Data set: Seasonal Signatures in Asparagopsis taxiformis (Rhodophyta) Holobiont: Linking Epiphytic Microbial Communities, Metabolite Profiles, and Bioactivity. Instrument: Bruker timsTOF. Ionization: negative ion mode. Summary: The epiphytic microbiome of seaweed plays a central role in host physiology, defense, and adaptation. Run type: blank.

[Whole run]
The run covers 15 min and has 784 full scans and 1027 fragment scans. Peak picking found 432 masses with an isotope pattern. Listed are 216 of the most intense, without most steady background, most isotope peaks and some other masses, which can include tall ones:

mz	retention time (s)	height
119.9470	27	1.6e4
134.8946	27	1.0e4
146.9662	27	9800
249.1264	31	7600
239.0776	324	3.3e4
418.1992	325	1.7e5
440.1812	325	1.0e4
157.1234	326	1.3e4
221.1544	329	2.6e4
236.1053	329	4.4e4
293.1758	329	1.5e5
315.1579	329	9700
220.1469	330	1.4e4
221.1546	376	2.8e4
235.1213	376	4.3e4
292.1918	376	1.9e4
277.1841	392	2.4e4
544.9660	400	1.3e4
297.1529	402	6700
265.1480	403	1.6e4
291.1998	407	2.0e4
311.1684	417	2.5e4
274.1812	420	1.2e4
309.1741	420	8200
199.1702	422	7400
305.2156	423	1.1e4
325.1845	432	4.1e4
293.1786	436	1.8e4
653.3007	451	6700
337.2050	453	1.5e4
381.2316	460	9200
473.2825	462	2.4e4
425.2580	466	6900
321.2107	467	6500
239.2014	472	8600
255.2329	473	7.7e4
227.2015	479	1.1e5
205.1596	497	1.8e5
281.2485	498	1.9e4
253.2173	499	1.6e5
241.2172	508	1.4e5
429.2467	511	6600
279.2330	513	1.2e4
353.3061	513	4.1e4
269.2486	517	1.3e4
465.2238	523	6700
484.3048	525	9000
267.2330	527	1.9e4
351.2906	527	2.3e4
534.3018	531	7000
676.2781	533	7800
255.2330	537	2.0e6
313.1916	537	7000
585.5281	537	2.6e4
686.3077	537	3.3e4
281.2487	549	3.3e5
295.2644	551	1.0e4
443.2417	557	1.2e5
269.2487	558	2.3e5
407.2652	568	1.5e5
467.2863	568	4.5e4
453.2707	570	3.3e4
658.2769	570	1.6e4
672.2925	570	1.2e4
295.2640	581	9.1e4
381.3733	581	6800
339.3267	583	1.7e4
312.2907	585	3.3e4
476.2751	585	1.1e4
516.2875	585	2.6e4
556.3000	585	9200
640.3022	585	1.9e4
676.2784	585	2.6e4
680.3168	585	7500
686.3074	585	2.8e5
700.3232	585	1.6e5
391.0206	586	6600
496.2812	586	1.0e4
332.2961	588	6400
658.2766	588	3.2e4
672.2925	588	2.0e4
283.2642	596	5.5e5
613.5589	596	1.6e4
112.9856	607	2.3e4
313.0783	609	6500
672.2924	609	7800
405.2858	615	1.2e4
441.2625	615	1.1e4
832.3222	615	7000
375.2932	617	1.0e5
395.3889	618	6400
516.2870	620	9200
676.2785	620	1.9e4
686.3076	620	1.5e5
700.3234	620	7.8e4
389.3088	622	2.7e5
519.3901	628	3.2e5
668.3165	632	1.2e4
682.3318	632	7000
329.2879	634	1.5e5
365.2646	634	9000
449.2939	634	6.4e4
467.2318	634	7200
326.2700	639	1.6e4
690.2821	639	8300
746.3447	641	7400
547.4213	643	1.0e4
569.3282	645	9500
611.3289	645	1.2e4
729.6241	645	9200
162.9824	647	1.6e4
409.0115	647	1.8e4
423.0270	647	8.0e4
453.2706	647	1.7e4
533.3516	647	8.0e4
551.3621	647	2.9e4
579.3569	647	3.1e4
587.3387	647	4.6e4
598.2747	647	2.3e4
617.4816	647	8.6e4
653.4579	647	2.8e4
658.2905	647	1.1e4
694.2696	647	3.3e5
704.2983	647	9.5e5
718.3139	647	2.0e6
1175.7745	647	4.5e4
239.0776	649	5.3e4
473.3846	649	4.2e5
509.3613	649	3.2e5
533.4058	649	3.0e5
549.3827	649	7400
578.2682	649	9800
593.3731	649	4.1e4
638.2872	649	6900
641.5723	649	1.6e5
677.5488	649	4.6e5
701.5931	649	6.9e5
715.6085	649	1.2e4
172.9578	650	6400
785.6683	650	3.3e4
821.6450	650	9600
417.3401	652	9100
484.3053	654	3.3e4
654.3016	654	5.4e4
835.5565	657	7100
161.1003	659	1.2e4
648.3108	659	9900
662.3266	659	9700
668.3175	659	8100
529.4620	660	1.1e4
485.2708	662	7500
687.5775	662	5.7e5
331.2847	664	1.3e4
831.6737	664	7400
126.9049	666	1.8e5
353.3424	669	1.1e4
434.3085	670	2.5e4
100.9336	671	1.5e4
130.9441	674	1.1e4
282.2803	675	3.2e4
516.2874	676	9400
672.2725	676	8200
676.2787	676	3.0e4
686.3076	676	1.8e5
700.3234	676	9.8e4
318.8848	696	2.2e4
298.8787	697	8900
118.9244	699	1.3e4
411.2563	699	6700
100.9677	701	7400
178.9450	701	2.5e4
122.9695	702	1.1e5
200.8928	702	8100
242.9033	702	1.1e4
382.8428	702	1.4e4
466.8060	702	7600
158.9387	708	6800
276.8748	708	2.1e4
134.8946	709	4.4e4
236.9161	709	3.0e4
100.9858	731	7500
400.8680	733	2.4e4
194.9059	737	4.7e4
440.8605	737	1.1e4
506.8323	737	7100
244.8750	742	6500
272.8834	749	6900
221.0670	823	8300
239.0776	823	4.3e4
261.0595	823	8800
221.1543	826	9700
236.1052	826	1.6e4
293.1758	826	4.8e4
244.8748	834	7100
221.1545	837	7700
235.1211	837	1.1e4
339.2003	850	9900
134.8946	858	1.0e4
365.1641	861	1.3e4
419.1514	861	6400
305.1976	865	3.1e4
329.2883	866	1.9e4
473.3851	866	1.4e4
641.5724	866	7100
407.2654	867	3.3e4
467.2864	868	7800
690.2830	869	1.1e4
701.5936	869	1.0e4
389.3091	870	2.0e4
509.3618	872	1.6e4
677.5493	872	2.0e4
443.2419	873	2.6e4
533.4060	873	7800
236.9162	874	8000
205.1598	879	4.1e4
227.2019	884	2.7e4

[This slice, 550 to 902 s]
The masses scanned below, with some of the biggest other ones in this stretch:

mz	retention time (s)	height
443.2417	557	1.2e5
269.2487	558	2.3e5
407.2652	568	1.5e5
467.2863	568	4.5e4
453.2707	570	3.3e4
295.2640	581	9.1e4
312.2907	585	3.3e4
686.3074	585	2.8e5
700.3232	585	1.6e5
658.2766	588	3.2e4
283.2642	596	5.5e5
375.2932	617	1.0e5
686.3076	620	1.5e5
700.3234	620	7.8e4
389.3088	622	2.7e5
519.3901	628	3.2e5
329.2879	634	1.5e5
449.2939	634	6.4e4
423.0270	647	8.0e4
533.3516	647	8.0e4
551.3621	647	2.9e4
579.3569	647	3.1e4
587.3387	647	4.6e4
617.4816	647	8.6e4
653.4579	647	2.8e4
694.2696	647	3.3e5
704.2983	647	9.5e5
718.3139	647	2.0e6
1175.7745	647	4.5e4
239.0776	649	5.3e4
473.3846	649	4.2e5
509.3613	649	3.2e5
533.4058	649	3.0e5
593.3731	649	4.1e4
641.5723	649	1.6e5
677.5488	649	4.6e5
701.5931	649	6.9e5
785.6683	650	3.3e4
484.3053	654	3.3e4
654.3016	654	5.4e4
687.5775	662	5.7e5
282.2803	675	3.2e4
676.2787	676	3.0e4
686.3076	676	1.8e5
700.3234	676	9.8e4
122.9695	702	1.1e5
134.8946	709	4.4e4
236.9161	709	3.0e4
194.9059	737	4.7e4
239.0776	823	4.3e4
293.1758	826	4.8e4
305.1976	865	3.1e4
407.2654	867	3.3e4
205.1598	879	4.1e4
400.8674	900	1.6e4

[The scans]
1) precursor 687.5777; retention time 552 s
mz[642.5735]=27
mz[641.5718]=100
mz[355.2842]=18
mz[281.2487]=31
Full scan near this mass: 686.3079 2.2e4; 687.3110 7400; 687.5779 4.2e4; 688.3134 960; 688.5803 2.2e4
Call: Ion formula probably C40H79O8-. A better scan would help confirm this. Estimated probability 0.89.
Peak assignments:
m/z 641.5718 C39H77O6- (CH2O2 lost)
m/z 355.2842 C21H39O4-
m/z 281.2487 C18H33O2-

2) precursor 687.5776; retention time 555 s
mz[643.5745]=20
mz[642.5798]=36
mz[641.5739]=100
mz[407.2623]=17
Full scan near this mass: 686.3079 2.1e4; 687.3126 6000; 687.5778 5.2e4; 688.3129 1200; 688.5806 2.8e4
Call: Reads as inorganic or metal-containing ion. Estimated probability 0.80.

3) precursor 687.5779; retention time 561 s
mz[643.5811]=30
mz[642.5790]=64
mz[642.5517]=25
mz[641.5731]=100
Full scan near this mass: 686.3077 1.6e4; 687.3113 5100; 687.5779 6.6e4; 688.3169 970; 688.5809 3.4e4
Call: Reads as inorganic or metal-containing ion. Estimated probability 0.80.

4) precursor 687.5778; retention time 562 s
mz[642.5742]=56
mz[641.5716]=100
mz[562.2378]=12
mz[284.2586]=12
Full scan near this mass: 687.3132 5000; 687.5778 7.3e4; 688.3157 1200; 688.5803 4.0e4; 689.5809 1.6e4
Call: Ion formula probably C40H79O8-. A better scan would help confirm this. Estimated probability 0.86.
Peak assignments:
m/z 641.5716 C39H77O6- (CH2O2 lost)

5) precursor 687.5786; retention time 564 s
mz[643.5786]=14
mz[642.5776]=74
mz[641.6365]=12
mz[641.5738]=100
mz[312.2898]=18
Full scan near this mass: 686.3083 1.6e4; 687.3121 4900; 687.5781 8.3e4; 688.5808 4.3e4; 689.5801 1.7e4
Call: Ion formula probably C40H79O8-. A better scan would help confirm this.

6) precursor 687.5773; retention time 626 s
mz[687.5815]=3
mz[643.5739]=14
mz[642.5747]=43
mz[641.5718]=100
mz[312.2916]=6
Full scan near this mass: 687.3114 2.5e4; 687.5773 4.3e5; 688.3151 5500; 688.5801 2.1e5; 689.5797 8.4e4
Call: Reads as inorganic or metal-containing ion. Estimated probability 0.80.

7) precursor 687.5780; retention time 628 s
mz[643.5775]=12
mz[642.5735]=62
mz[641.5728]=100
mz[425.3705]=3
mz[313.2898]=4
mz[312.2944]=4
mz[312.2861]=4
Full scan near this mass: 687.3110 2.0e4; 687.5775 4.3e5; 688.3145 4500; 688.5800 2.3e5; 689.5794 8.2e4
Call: Reads as inorganic or metal-containing ion. Estimated probability 0.80.

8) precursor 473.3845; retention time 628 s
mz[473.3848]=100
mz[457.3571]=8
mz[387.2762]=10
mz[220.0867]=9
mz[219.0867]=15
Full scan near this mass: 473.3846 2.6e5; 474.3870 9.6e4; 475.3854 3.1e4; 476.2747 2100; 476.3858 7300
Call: Ion formula probably C27H53O6-. A better scan would help confirm this. Estimated probability 0.82.
Peak assignments:
m/z 473.3848 precursor
m/z 387.2762 C21H39O6- (C6H14 lost)
m/z 219.0867 C9H15O6-

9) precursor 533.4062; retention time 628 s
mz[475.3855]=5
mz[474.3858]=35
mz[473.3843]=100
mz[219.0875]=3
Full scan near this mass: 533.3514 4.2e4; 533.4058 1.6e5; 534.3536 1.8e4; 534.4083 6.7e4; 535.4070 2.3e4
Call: Ion formula probably C29H57O8-. This ion alone may not settle the call. Estimated probability 0.72.
Peak assignments:
m/z 473.3843 C27H53O6- (C2H4O2 lost)

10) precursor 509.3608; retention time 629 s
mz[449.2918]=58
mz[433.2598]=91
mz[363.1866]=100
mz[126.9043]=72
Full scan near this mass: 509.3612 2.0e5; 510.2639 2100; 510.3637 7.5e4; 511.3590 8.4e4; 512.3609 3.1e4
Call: Comes out with scan 9, and together they fit one molecule, C27H54O6, as [M+CH3COO]- there and [M+Cl]- here. That would make the ion C27H54ClO6-.

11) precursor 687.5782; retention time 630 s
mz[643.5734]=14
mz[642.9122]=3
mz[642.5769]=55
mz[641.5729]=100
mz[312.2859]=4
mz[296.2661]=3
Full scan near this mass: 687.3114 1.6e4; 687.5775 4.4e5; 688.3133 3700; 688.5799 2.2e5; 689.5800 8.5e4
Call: Reads as inorganic or metal-containing ion. Estimated probability 0.80.

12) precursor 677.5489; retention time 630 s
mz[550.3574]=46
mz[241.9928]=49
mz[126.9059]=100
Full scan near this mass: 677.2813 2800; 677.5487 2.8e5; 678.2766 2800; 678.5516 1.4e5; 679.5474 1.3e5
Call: Reads as inorganic or metal-containing ion. A better scan would help confirm this. Estimated probability 0.78.

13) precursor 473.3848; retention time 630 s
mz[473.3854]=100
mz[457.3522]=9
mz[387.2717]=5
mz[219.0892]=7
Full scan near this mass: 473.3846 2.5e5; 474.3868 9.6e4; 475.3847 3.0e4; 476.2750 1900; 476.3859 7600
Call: Appears at about the same time as scan 9, and together they fit one molecule, C27H54O6, as [M+CH3COO]- there and [M-H]- here. That would make the ion C27H53O6-.

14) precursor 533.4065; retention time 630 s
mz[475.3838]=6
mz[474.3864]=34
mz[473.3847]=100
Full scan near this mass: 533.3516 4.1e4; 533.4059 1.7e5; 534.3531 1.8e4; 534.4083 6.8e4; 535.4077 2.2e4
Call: Ion formula probably C29H57O8-. This ion alone may not settle the call. Estimated probability 0.57.
Peak assignments:
m/z 473.3847 C27H53O6- (C2H4O2 lost)

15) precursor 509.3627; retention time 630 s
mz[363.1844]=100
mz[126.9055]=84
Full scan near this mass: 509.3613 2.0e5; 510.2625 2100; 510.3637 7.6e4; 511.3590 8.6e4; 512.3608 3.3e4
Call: Elutes with scan 9, and the two masses fit one molecule, C27H54O6, as [M+CH3COO]- there and [M+Cl]- here. From this scan alone: Ion formula probably C33H49O4-. A better scan would help confirm this. Some main peaks are unassigned, so the spectrum may be mixed.

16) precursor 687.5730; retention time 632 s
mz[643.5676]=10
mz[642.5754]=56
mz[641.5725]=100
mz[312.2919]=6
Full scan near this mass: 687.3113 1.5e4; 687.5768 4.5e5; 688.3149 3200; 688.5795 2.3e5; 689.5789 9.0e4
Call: Reads as inorganic or metal-containing ion. Estimated probability 0.80.

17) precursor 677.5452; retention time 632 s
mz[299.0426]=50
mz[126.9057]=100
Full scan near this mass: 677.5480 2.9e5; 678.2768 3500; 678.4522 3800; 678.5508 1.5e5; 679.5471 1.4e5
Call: Reads as inorganic or metal-containing ion. A better scan would help confirm this. Estimated probability 0.78.

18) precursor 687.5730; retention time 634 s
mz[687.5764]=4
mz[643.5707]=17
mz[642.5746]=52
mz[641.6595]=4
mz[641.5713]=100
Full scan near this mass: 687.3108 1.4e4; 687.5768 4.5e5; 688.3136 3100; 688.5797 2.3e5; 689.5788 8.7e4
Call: Reads as inorganic or metal-containing ion. Estimated probability 0.80.

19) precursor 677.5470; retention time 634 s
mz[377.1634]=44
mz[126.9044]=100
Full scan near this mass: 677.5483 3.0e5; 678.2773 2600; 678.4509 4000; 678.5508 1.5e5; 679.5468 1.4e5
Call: Reads as inorganic or metal-containing ion. A better scan would help confirm this. Estimated probability 0.78.

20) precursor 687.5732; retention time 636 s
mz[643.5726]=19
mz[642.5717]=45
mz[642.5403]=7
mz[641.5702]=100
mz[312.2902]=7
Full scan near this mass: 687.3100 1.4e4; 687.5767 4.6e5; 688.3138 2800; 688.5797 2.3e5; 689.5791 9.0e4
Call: Reads as inorganic or metal-containing ion. Estimated probability 0.80.

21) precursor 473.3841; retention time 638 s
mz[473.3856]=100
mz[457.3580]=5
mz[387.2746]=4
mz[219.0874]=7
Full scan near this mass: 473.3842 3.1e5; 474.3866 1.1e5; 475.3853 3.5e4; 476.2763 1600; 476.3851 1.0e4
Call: Appears at about the same time as scan 9, and the two masses fit one molecule, C27H54O6, as [M+CH3COO]- there and [M-H]- here. So this ion is probably C27H53O6-.
Peak assignments:
m/z 473.3856 precursor
m/z 387.2746 C21H39O6- (C6H14 lost)
m/z 219.0874 C9H15O6-

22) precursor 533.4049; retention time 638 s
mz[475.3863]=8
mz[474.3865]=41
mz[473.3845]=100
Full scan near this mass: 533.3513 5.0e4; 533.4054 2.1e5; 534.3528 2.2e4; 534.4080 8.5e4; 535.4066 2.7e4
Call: Ion formula probably C29H57O8-. This ion alone may not settle the call. Estimated probability 0.60.
Peak assignments:
m/z 473.3845 C27H53O6- (C2H4O2 lost)

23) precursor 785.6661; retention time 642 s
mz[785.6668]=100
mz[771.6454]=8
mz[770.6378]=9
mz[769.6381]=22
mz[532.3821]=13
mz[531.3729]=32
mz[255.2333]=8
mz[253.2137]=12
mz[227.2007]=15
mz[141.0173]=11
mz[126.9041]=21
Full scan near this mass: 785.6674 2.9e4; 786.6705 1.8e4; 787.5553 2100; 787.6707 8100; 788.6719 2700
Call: Ion formula probably C50H89O6-. A better scan would help confirm this.

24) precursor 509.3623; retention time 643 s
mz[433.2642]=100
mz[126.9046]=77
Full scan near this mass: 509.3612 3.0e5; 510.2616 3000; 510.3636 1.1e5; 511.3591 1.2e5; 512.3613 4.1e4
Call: This mass peaks at the same time as that of scan 9, and the two masses fit one molecule, C27H54O6, as [M+CH3COO]- there and [M+Cl]- here. The ion is then C27H54ClO6-.

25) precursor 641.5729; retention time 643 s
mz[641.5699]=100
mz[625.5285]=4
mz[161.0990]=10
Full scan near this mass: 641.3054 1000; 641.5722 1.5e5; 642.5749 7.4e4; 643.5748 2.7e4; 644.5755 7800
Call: Ion formula probably C39H77O6-. A better scan would help confirm this.

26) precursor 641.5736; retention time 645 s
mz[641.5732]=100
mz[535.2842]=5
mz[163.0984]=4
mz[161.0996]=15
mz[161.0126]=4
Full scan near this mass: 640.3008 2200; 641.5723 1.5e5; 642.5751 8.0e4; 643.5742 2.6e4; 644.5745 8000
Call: Ion formula probably C39H77O6-. A better scan would help confirm this.

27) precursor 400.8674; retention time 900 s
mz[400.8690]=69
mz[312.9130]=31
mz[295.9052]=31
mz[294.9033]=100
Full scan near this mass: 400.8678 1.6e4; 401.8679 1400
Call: Reads as inorganic or metal-containing ion. Estimated probability 0.80.

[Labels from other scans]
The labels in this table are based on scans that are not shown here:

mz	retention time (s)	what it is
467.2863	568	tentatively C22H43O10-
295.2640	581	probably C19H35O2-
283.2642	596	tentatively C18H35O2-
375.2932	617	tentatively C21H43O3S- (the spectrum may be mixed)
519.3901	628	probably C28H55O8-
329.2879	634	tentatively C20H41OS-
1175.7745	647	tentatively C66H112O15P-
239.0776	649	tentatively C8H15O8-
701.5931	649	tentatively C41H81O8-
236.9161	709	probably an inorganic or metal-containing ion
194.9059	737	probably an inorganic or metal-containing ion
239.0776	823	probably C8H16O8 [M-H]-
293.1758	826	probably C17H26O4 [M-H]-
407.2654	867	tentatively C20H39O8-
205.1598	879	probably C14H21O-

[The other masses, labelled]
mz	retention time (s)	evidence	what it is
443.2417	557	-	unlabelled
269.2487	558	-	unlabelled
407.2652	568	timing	probably [M-H]- of the molecule that gives 467.2863 (tentatively C20H40O8)
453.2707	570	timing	probably [M+HCOO]- of the molecule that gives 467.2863 (tentatively C20H40O8)
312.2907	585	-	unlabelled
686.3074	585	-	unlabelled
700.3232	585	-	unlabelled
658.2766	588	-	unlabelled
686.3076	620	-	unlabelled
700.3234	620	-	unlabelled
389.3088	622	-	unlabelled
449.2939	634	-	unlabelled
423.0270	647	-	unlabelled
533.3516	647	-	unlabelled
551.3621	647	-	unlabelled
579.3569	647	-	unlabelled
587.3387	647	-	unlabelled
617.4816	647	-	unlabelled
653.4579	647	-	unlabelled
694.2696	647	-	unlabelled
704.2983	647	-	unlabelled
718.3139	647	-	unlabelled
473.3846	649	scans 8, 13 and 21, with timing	probably [M-H]- of the molecule that gives 533.4058 (tentatively C27H54O6)
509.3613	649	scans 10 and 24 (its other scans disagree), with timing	probably [M+Cl]- of the molecule that gives 533.4058 (tentatively C27H54O6)
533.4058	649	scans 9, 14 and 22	tentatively C29H57O8-, which with 473.3846 and 509.3613 fits [M+CH3COO]- of C27H54O6
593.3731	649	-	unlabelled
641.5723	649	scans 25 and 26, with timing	probably [M-H]- of the molecule that gives 701.5931 (tentatively C39H78O6)
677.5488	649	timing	probably [M+Cl]- of the molecule that gives 701.5931 (tentatively C39H78O6)
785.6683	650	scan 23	tentatively C50H89O6-
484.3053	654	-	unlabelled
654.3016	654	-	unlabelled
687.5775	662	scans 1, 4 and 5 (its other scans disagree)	tentatively C40H79O8-
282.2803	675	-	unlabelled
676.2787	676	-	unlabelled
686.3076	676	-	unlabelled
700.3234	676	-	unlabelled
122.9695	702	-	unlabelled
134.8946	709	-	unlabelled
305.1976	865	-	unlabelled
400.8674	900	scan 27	probably an inorganic or metal-containing ion

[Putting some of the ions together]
- At 568 s, 3 masses probably come from one molecule, C20H40O8: 467.2863 [M+CH3COO]-, 407.2652 [M-H]- and 453.2707 [M+HCOO]-.
- At 649 s, 3 masses probably come from one molecule, C27H54O6: 533.4058 [M+CH3COO]-, 473.3846 [M-H]- and 509.3613 [M+Cl]-.
- At 649 s, 3 masses probably come from one molecule, C39H78O6: 701.5931 [M+CH3COO]-, 641.5723 [M-H]- and 677.5488 [M+Cl]-.